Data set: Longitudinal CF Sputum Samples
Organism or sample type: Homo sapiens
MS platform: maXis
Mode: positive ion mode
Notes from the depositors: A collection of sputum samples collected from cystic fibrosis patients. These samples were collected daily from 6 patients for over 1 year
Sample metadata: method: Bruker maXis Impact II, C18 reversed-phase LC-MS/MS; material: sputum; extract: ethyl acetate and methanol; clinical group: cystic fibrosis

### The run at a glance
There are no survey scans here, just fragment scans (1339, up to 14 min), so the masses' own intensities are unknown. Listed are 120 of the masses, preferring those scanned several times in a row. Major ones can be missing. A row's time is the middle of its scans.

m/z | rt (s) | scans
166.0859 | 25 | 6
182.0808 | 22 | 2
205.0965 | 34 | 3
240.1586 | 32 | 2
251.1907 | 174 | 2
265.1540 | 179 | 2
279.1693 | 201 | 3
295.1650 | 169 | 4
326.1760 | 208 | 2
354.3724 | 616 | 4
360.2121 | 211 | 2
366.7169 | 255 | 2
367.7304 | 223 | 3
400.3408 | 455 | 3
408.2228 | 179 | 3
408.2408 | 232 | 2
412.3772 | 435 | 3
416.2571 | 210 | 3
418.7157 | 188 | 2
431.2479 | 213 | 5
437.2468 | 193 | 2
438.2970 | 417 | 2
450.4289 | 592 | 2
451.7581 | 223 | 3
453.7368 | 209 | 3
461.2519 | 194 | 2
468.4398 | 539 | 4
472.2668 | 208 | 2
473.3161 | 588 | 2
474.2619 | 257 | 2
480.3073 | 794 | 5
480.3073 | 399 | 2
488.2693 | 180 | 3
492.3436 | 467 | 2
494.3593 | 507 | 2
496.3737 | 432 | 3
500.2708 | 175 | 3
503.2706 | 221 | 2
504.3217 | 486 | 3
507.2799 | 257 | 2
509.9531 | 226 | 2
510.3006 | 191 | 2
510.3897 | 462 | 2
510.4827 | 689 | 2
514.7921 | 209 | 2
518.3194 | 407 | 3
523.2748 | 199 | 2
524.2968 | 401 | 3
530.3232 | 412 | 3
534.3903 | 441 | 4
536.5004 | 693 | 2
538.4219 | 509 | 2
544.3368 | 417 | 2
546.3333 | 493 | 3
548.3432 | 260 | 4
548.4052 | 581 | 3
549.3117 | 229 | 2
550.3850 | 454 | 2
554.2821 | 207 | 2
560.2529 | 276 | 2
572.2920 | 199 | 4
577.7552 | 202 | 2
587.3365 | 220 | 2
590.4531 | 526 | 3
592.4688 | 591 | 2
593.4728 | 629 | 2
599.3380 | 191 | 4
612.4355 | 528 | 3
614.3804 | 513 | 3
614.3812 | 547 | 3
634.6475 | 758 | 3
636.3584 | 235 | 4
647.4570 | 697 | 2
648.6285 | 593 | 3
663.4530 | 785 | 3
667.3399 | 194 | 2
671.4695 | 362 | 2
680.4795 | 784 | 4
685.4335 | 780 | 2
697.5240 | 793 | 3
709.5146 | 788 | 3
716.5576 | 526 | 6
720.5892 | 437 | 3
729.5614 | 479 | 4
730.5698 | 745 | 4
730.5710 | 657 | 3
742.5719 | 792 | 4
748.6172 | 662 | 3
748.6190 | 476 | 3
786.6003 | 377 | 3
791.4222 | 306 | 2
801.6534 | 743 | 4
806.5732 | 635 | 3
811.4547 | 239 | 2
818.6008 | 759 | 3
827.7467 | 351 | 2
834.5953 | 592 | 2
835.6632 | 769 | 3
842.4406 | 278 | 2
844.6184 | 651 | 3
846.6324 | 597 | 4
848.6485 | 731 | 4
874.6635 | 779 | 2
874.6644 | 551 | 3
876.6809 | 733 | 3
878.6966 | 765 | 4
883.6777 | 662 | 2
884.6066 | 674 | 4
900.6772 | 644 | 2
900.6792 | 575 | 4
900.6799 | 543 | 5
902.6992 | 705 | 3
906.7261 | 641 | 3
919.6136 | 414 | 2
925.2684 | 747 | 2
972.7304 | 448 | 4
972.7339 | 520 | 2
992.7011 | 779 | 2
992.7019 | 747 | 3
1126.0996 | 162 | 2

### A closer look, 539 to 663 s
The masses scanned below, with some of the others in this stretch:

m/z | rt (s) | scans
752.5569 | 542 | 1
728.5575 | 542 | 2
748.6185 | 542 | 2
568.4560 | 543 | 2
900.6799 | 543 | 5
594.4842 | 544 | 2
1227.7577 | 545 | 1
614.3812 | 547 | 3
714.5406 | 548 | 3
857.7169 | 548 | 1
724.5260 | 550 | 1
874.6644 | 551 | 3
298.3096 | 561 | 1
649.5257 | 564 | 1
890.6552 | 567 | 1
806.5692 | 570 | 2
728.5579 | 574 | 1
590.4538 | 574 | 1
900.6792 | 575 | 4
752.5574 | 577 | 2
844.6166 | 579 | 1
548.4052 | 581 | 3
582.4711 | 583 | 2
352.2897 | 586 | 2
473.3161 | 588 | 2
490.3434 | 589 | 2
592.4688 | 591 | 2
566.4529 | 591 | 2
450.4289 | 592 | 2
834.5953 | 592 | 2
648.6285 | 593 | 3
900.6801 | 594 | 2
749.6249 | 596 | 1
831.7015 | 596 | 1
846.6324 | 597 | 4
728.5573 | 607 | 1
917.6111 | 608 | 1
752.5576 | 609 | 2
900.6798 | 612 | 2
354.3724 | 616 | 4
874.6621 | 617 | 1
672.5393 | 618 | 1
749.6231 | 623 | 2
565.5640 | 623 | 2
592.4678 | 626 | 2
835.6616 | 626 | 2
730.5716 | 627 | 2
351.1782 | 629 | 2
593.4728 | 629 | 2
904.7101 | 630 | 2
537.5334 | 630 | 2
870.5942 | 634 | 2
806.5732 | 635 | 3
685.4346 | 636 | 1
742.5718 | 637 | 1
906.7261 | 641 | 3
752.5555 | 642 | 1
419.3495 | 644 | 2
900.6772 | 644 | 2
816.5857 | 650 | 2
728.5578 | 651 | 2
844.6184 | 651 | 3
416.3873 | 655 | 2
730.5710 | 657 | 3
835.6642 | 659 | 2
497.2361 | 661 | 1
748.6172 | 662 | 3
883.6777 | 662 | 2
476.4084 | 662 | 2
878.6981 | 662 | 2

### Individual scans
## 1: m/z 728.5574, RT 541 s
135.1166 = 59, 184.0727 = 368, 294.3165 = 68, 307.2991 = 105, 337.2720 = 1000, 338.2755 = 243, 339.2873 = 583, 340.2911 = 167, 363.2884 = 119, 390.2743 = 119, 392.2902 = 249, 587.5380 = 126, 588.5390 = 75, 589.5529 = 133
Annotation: Composition C41H79NO7P+; not identified further. Likely class: Glycerophospholipids.
Fragment ions:
m/z 135.1166 C10H15+
m/z 307.2991 C21H39O+
m/z 337.2720 C21H37O3+
m/z 339.2873 C21H39O3+
m/z 363.2884 C23H39O3+
m/z 390.2743 C20H41NO4P+
m/z 392.2902 C20H43NO4P+
m/z 587.5380 C39H71O3+
m/z 589.5529 C39H73O3+

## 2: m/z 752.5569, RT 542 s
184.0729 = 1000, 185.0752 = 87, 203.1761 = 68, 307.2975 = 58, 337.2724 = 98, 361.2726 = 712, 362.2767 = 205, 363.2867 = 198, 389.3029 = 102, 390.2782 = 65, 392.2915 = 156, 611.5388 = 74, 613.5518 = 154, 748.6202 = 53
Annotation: Composition C43H79NO7P+; not identified further. Likely class: Glycerophospholipids.
Fragment ions:
m/z 337.2724 C21H37O3+
m/z 361.2726 C23H37O3+
m/z 389.3029 C25H41O3+
m/z 390.2782 C27H36NO+
m/z 392.2915 C20H43NO4P+
m/z 611.5388 C41H71O3+
m/z 613.5518 C41H73O3+

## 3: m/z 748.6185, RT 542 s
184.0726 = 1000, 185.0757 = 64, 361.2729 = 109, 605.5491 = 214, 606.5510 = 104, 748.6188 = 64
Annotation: Lipid: PC O-34:0 (C42H86NO7P, [M+H]+). Only the total of carbons and double bonds is known.
Fragment ions:
m/z 361.2729 C23H37O3+
m/z 605.5491 C39H73O4+
m/z 748.6188 C42H87NO7P+ (precursor)

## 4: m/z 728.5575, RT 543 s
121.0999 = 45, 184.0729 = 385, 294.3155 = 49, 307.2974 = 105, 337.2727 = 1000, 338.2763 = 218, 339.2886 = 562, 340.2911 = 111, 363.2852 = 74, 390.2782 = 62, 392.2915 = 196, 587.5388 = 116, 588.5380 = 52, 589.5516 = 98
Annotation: Composition C41H79NO7P+; not identified further. Likely class: Glycerophospholipids.
Fragment ions:
m/z 294.3155 C20H40N+
m/z 337.2727 C21H37O3+
m/z 339.2886 C21H39O3+
m/z 390.2782 C27H36NO+
m/z 392.2915 C20H43NO4P+
m/z 587.5388 C39H71O3+
m/z 589.5516 C39H73O3+

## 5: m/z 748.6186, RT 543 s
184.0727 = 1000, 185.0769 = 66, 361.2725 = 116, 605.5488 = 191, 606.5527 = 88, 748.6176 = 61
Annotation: Level 3: PC O-34:0 | C42H86NO7P | [M+H]+. Sum composition; the individual chains are not resolved.
Fragment ions:
m/z 361.2725 C23H37O3+
m/z 605.5488 C39H73O4+
m/z 748.6176 C42H87NO7P+ (precursor)

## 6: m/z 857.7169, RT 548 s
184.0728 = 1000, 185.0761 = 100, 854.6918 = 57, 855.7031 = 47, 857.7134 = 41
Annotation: A weak lead: PC O-42:2, C50H98NO7P, [M+H]+. What was isolated is the M+1 isotope of that ion.

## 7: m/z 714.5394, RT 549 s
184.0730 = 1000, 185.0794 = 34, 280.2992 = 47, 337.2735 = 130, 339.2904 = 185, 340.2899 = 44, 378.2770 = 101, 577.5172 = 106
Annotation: Lipid: PC O-32:3 (C40H76NO7P, [M+H]+). Sum composition; the individual chains are not resolved.
Fragment ions:
m/z 280.2992 C19H38N+
m/z 337.2735 C21H37O3+
m/z 339.2904 C24H37N+•
m/z 577.5172 C37H69O4+

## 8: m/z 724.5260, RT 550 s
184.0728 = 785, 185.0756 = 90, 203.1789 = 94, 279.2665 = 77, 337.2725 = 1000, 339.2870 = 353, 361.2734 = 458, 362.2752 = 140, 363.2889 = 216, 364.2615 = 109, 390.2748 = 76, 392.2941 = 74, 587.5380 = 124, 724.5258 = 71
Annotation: Composition C41H75NO7P+; not identified further. Likely class: Glycerophospholipids.
Fragment ions:
m/z 203.1789 C15H23+
m/z 279.2665 C19H35O+
m/z 337.2725 C21H37O3+
m/z 361.2734 C23H37O3+
m/z 363.2889 C23H39O3+
m/z 390.2748 C20H41NO4P+
m/z 392.2941 C27H38NO+
m/z 587.5380 C39H71O3+
m/z 724.5258 C41H75NO7P+ (precursor)

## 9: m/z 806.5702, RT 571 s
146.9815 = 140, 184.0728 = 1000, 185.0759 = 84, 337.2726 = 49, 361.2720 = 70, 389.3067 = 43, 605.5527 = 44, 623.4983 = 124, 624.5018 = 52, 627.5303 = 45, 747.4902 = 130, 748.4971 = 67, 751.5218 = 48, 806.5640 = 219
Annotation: Likely formula C46H80NO8P ([M+H]+, ion C46H81NO8P+). Likely class: Glycerophospholipids.
Fragment ions:
m/z 337.2726 C21H37O3+
m/z 361.2720 C23H37O3+
m/z 623.4983 C34H72O7P+
m/z 806.5640 C46H81NO8P+ (precursor)

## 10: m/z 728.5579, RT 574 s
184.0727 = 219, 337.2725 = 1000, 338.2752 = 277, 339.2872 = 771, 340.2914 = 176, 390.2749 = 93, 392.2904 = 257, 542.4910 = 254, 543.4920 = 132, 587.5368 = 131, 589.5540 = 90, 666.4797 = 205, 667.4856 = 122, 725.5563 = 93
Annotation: Composition C41H79NO7P+; not identified further. Likely class: Glycerophospholipids.
Fragment ions:
m/z 337.2725 C21H37O3+
m/z 339.2872 C21H39O3+
m/z 390.2749 C20H41NO4P+
m/z 392.2904 C20H43NO4P+
m/z 542.4910 C36H64NO2+
m/z 543.4920 C40H63+
m/z 587.5368 C39H71O3+
m/z 589.5540 C39H73O3+

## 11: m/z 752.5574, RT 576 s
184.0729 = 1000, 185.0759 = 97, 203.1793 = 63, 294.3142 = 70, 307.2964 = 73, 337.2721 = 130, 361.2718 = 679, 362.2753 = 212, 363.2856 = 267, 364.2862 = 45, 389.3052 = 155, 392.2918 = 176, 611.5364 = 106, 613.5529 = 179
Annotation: Composition C43H79NO7P+; not identified further. Likely class: Glycerophospholipids.
Fragment ions:
m/z 203.1793 C15H23+
m/z 294.3142 C20H40N+
m/z 337.2721 C21H37O3+
m/z 361.2718 C23H37O3+
m/z 389.3052 C25H41O3+
m/z 392.2918 C20H43NO4P+
m/z 611.5364 C41H71O3+
m/z 613.5529 C41H73O3+

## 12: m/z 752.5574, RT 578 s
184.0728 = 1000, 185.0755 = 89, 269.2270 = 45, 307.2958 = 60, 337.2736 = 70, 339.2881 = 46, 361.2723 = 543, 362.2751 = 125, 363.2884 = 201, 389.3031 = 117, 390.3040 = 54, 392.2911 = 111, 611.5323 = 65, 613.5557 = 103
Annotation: Composition C43H79NO7P+; not identified further. Likely class: Glycerophospholipids.
Fragment ions:
m/z 337.2736 C21H37O3+
m/z 339.2881 C21H39O3+
m/z 361.2723 C23H37O3+
m/z 363.2884 C23H39O3+
m/z 389.3031 C25H41O3+
m/z 392.2911 C20H43NO4P+
m/z 613.5557 C41H73O3+

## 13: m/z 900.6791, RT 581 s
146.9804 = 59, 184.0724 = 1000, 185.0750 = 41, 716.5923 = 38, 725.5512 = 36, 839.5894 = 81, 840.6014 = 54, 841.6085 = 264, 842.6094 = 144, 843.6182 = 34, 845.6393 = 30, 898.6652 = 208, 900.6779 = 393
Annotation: A weak lead: PC O-46:8, C54H94NO7P, [M+H]+. This scan alone may not settle the call.
Fragment ions:
m/z 841.6085 C51H86O7P+
m/z 900.6779 C54H95NO7P+ (precursor)

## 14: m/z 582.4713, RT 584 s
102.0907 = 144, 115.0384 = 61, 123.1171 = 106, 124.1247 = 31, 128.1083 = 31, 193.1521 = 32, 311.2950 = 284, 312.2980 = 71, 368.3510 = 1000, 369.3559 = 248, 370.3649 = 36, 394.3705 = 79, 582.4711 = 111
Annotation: Composition C34H64NO6+; not identified further. This scan alone may not settle the call.
Fragment ions:
m/z 102.0907 C5H12NO+
m/z 115.0384 C5H7O3+
m/z 123.1171 C9H15+
m/z 311.2950 C20H39O2+
m/z 368.3510 C23H46NO2+
m/z 582.4711 C34H64NO6+ (precursor)

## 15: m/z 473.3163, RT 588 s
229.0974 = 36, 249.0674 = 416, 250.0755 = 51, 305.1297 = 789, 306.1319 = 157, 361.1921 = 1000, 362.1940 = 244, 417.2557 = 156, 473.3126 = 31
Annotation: Likely formula C29H45O3P ([M+H]+, ion C29H46O3P+). Likely class: Benzene and substituted derivatives.
Fragment ions:
m/z 249.0674 C13H14O3P+
m/z 305.1297 C17H22O3P+
m/z 361.1921 C21H30O3P+
m/z 417.2557 C25H38O3P+
m/z 473.3126 C29H46O3P+ (precursor)
Ranked candidates for C29H45O3P [M+H]+:
CC(C)(C)c1ccc(OP(C)(=O)Oc2ccc(C(C)(C)C)cc2C(C)(C)C)c(C(C)(C)C)c1 (25%)
bis(2,4-ditert-butylphenyl) methyl phosphite, COP(Oc1ccc(C(C)(C)C)cc1C(C)(C)C)Oc1ccc(C(C)(C)C)cc1C(C)(C)C (14%)
Cc1cc(C(C)(C)C)c(OP(O)Oc2ccc(C(C)(C)C)cc2C(C)(C)C)c(C(C)(C)C)c1 (11%)
not listed (50%)

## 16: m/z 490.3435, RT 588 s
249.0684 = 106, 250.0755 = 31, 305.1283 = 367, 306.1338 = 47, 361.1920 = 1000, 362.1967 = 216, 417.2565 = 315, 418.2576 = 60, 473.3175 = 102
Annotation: Comes out with scan 15, and the two masses fit one molecule, C29H45O3P, as [M+H]+ there and [M+NH4]+ here. The ion is then C29H49NO3P+.
Fragment ions:
m/z 305.1283 C17H22O3P+
m/z 361.1920 C21H30O3P+
m/z 473.3175 C29H46O3P+
Ranked candidates for C29H45O3P [M+NH4]+:
bis(2,4-ditert-butylphenyl) methyl phosphite, COP(Oc1ccc(C(C)(C)C)cc1C(C)(C)C)Oc1ccc(C(C)(C)C)cc1C(C)(C)C (29%)
CC(C)(C)c1ccc(OP(C)(=O)Oc2ccc(C(C)(C)C)cc2C(C)(C)C)c(C(C)(C)C)c1 (8%)
not listed (63%)

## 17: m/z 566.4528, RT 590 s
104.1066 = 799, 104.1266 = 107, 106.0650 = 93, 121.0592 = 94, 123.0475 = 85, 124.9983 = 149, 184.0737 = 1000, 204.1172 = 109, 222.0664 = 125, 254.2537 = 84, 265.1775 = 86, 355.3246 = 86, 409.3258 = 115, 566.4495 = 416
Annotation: A weak lead: LPC O-22:0, C30H64NO6P, [M+H]+.
Fragment ions:
m/z 104.1066 C5H14NO+
m/z 106.0650 C7H8N+
m/z 566.4495 C30H65NO6P+ (precursor)

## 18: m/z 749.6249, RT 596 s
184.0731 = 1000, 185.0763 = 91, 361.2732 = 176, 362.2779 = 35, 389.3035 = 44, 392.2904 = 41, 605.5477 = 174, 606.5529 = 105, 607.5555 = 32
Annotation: A weak lead: PC O-34:0, C42H86NO7P, [M+H]+. What was isolated is the M+1 isotope of that ion.

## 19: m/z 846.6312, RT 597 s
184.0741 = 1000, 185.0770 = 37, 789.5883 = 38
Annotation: Tentative composition C50H89NO7P+. This scan alone may not settle the call.

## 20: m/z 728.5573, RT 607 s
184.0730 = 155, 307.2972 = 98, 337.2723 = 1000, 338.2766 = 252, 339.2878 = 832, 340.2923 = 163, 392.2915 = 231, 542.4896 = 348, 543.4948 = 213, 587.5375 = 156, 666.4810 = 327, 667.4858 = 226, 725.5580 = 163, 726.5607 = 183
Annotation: Composition C41H79NO7P+; not identified further. Likely class: Glycerophospholipids.
Fragment ions:
m/z 337.2723 C21H37O3+
m/z 339.2878 C21H39O3+
m/z 392.2915 C20H43NO4P+
m/z 587.5375 C39H71O3+

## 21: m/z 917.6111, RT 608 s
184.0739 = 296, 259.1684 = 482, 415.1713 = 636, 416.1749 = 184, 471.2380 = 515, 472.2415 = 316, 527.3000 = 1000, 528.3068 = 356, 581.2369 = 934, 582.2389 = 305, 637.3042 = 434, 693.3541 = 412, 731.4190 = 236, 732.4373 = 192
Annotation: Tentatively CC(C)(C)c1cc(CCC(=O)OCC(CO)(COC(=O)CCc2cc(C(C)(C)C)c(O)c(C(C)(C)C)c2)COC(=O)CCc2cc(C(C)(C)C)c(O)c(C(C)(C)C)c2)cc(C(C)(C)C)c1O (C56H84O10, [M+H]+). This scan alone may not settle the call.
Fragment ions:
m/z 259.1684 C17H23O2+
m/z 471.2380 C27H35O7+
m/z 527.3000 C31H43O7+
m/z 528.3068 C31H44O7+•
m/z 581.2369 C32H37O10+
Ranked candidates for C56H84O10 [M+H]+:
CC(C)(C)c1cc(CCC(=O)OCC(CO)(COC(=O)CCc2cc(C(C)(C)C)c(O)c(C(C)(C)C)c2)COC(=O)CCc2cc(C(C)(C)C)c(O)c(C(C)(C)C)c2)cc(C(C)(C)C)c1O (68%)
not listed (32%)

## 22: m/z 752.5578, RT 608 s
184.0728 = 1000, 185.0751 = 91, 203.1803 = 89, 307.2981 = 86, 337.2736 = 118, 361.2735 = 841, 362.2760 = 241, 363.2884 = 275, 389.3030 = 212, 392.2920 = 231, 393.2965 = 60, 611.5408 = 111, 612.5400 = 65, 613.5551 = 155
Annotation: Composition C43H79NO7P+; not identified further. Likely class: Glycerophospholipids.
Fragment ions:
m/z 307.2981 C21H39O+
m/z 337.2736 C21H37O3+
m/z 361.2735 C23H37O3+
m/z 363.2884 C23H39O3+
m/z 389.3030 C25H41O3+
m/z 392.2920 C20H43NO4P+
m/z 611.5408 C41H71O3+
m/z 613.5551 C41H73O3+

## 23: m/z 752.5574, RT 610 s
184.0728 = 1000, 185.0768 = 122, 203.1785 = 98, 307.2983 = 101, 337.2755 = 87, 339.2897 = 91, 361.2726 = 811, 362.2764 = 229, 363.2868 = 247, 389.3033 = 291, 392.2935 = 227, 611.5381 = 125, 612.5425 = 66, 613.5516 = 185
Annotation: Composition C43H79NO7P+; not identified further. Likely class: Glycerophospholipids.
Fragment ions:
m/z 203.1785 C15H23+
m/z 307.2983 C21H39O+
m/z 339.2897 C21H39O3+
m/z 361.2726 C23H37O3+
m/z 389.3033 C25H41O3+
m/z 392.2935 C27H38NO+
m/z 611.5381 C41H71O3+
m/z 613.5516 C41H73O3+

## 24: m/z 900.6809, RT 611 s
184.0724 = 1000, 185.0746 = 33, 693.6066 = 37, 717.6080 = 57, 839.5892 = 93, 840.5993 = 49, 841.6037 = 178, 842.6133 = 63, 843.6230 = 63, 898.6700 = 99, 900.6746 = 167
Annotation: A weak lead: PC O-46:8, C54H94NO7P, [M+H]+. This scan alone may not settle the call.
Fragment ions:
m/z 843.6230 C51H88O7P+

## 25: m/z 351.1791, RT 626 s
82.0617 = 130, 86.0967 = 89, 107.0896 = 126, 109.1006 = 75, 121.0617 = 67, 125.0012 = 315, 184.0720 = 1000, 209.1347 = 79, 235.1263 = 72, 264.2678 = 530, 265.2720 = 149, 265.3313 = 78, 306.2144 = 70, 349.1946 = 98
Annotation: Small ions: 109.1006 C8H13+, 86.0967 C5H12N+. No confident formula. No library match.

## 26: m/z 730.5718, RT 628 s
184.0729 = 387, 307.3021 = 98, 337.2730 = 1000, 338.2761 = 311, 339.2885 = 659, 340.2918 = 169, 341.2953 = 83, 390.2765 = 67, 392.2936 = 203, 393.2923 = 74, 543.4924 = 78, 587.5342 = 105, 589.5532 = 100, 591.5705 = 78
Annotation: Composition C41H81NO7P+; not identified further. Likely class: Glycerophospholipids.
Fragment ions:
m/z 337.2730 C21H37O3+
m/z 339.2885 C21H39O3+
m/z 390.2765 C20H41NO4P+
m/z 392.2936 C27H38NO+
m/z 589.5532 C39H73O3+
m/z 591.5705 C39H75O3+

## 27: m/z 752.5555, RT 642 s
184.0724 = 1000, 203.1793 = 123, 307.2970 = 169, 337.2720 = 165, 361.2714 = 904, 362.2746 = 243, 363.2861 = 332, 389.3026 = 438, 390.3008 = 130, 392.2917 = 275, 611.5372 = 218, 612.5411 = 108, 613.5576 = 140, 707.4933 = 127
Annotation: Composition C43H79NO7P+; not identified further. Likely class: Glycerophospholipids.
Fragment ions:
m/z 203.1793 C15H23+
m/z 337.2720 C21H37O3+
m/z 361.2714 C23H37O3+
m/z 389.3026 C25H41O3+
m/z 390.3008 C24H40NO3+
m/z 392.2917 C20H43NO4P+
m/z 611.5372 C41H71O3+

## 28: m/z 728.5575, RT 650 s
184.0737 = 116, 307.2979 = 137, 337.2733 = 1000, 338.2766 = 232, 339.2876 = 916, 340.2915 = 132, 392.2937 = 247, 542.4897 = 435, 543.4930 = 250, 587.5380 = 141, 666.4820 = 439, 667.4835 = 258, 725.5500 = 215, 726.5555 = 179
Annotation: Composition C41H79NO7P+; not identified further. Likely class: Glycerophospholipids.
Fragment ions:
m/z 307.2979 C21H39O+
m/z 337.2733 C21H37O3+
m/z 339.2876 C21H39O3+
m/z 392.2937 C27H38NO+
m/z 543.4930 C40H63+
m/z 587.5380 C39H71O3+
m/z 666.4820 C38H69NO6P+

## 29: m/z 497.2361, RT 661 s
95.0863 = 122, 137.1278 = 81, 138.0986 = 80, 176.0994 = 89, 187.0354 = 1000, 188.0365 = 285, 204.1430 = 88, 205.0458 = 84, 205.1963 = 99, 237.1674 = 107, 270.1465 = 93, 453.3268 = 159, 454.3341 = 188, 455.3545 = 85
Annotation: No confident formula. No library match.

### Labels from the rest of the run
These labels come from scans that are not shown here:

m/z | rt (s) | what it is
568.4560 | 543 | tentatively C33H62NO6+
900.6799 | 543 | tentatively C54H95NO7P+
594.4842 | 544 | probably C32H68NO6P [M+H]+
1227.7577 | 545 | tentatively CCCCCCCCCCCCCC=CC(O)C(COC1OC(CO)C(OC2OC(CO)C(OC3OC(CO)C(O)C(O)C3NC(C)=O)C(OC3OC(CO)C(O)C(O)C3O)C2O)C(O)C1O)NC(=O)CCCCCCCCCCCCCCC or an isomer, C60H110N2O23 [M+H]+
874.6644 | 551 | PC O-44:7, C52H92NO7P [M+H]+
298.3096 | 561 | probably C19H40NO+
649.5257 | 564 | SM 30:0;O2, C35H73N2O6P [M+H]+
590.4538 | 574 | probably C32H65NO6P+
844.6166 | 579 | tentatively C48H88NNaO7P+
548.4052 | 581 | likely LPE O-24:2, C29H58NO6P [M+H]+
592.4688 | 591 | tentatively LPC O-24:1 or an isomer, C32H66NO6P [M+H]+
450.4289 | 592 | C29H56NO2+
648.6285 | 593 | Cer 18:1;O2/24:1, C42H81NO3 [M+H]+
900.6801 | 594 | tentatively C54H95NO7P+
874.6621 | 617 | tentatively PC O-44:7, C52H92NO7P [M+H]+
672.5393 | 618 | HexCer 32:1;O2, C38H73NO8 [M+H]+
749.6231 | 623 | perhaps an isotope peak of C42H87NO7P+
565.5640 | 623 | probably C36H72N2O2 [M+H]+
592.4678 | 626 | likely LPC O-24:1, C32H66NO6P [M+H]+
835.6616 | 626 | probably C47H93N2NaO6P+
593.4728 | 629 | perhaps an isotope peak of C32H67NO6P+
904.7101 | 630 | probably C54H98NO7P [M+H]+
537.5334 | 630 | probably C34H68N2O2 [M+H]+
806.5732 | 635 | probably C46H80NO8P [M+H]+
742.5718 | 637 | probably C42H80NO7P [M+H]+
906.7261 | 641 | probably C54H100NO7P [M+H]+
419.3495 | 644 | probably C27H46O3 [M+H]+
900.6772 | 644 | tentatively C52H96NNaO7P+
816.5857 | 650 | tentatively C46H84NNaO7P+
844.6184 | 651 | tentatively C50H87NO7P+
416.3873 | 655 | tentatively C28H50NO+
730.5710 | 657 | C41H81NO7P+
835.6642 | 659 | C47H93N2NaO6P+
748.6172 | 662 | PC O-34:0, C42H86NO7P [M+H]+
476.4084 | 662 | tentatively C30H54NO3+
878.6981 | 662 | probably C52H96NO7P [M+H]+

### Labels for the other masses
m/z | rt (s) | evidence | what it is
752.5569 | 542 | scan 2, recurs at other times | C43H79NO7P+ (perhaps background, or a peak's tail)
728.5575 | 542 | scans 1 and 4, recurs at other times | C41H79NO7P+ (perhaps background, or a peak's tail)
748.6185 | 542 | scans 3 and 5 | PC O-34:0, C42H86NO7P [M+H]+
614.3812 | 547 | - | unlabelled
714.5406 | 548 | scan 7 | PC O-32:3, C40H76NO7P [M+H]+
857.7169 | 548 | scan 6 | perhaps an isotope peak of C50H99NO7P+
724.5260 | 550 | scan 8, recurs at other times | C41H75NO7P+ (perhaps background, or a peak's tail)
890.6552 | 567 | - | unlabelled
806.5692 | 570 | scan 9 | probably C46H80NO8P [M+H]+
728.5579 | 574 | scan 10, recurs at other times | C41H79NO7P+ (perhaps background, or a peak's tail)
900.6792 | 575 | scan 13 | tentatively PC O-46:8, C54H94NO7P [M+H]+
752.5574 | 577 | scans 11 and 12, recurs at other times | C43H79NO7P+ (perhaps background, or a peak's tail)
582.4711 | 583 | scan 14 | probably C34H64NO6+
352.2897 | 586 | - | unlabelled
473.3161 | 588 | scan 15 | probably C29H45O3P [M+H]+
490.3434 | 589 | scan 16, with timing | probably [M+NH4]+ of the molecule that gives 473.3161 (C29H45O3P)
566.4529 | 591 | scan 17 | tentatively LPC O-22:0, C30H64NO6P [M+H]+
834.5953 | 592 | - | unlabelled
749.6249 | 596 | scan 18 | perhaps an isotope peak of C42H87NO7P+
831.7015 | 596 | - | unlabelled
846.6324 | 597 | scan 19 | tentatively C50H89NO7P+
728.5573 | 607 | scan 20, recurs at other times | C41H79NO7P+ (perhaps background, or a peak's tail)
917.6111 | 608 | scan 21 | tentatively CC(C)(C)c1cc(CCC(=O)OCC(CO)(COC(=O)CCc2cc(C(C)(C)C)c(O)c(C(C)(C)C)c2)COC(=O)CCc2cc(C(C)(C)C)c(O)c(C(C)(C)C)c2)cc(C(C)(C)C)c1O, C56H84O10 [M+H]+, usually a lab contaminant
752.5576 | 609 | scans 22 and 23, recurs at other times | C43H79NO7P+ (perhaps background, or a peak's tail)
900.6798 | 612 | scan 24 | tentatively PC O-46:8, C54H94NO7P [M+H]+
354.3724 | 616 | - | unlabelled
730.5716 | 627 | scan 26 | C41H81NO7P+
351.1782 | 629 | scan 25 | unlabelled
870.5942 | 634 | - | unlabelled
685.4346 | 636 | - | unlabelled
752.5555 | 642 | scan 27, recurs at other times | C43H79NO7P+ (perhaps background, or a peak's tail)
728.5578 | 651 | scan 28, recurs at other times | C41H79NO7P+ (perhaps background, or a peak's tail)
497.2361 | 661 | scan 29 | unlabelled
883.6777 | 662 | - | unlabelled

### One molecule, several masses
- At 588 s, 2 masses probably come from one molecule, C29H45O3P: 473.3161 [M+H]+ and 490.3434 [M+NH4]+.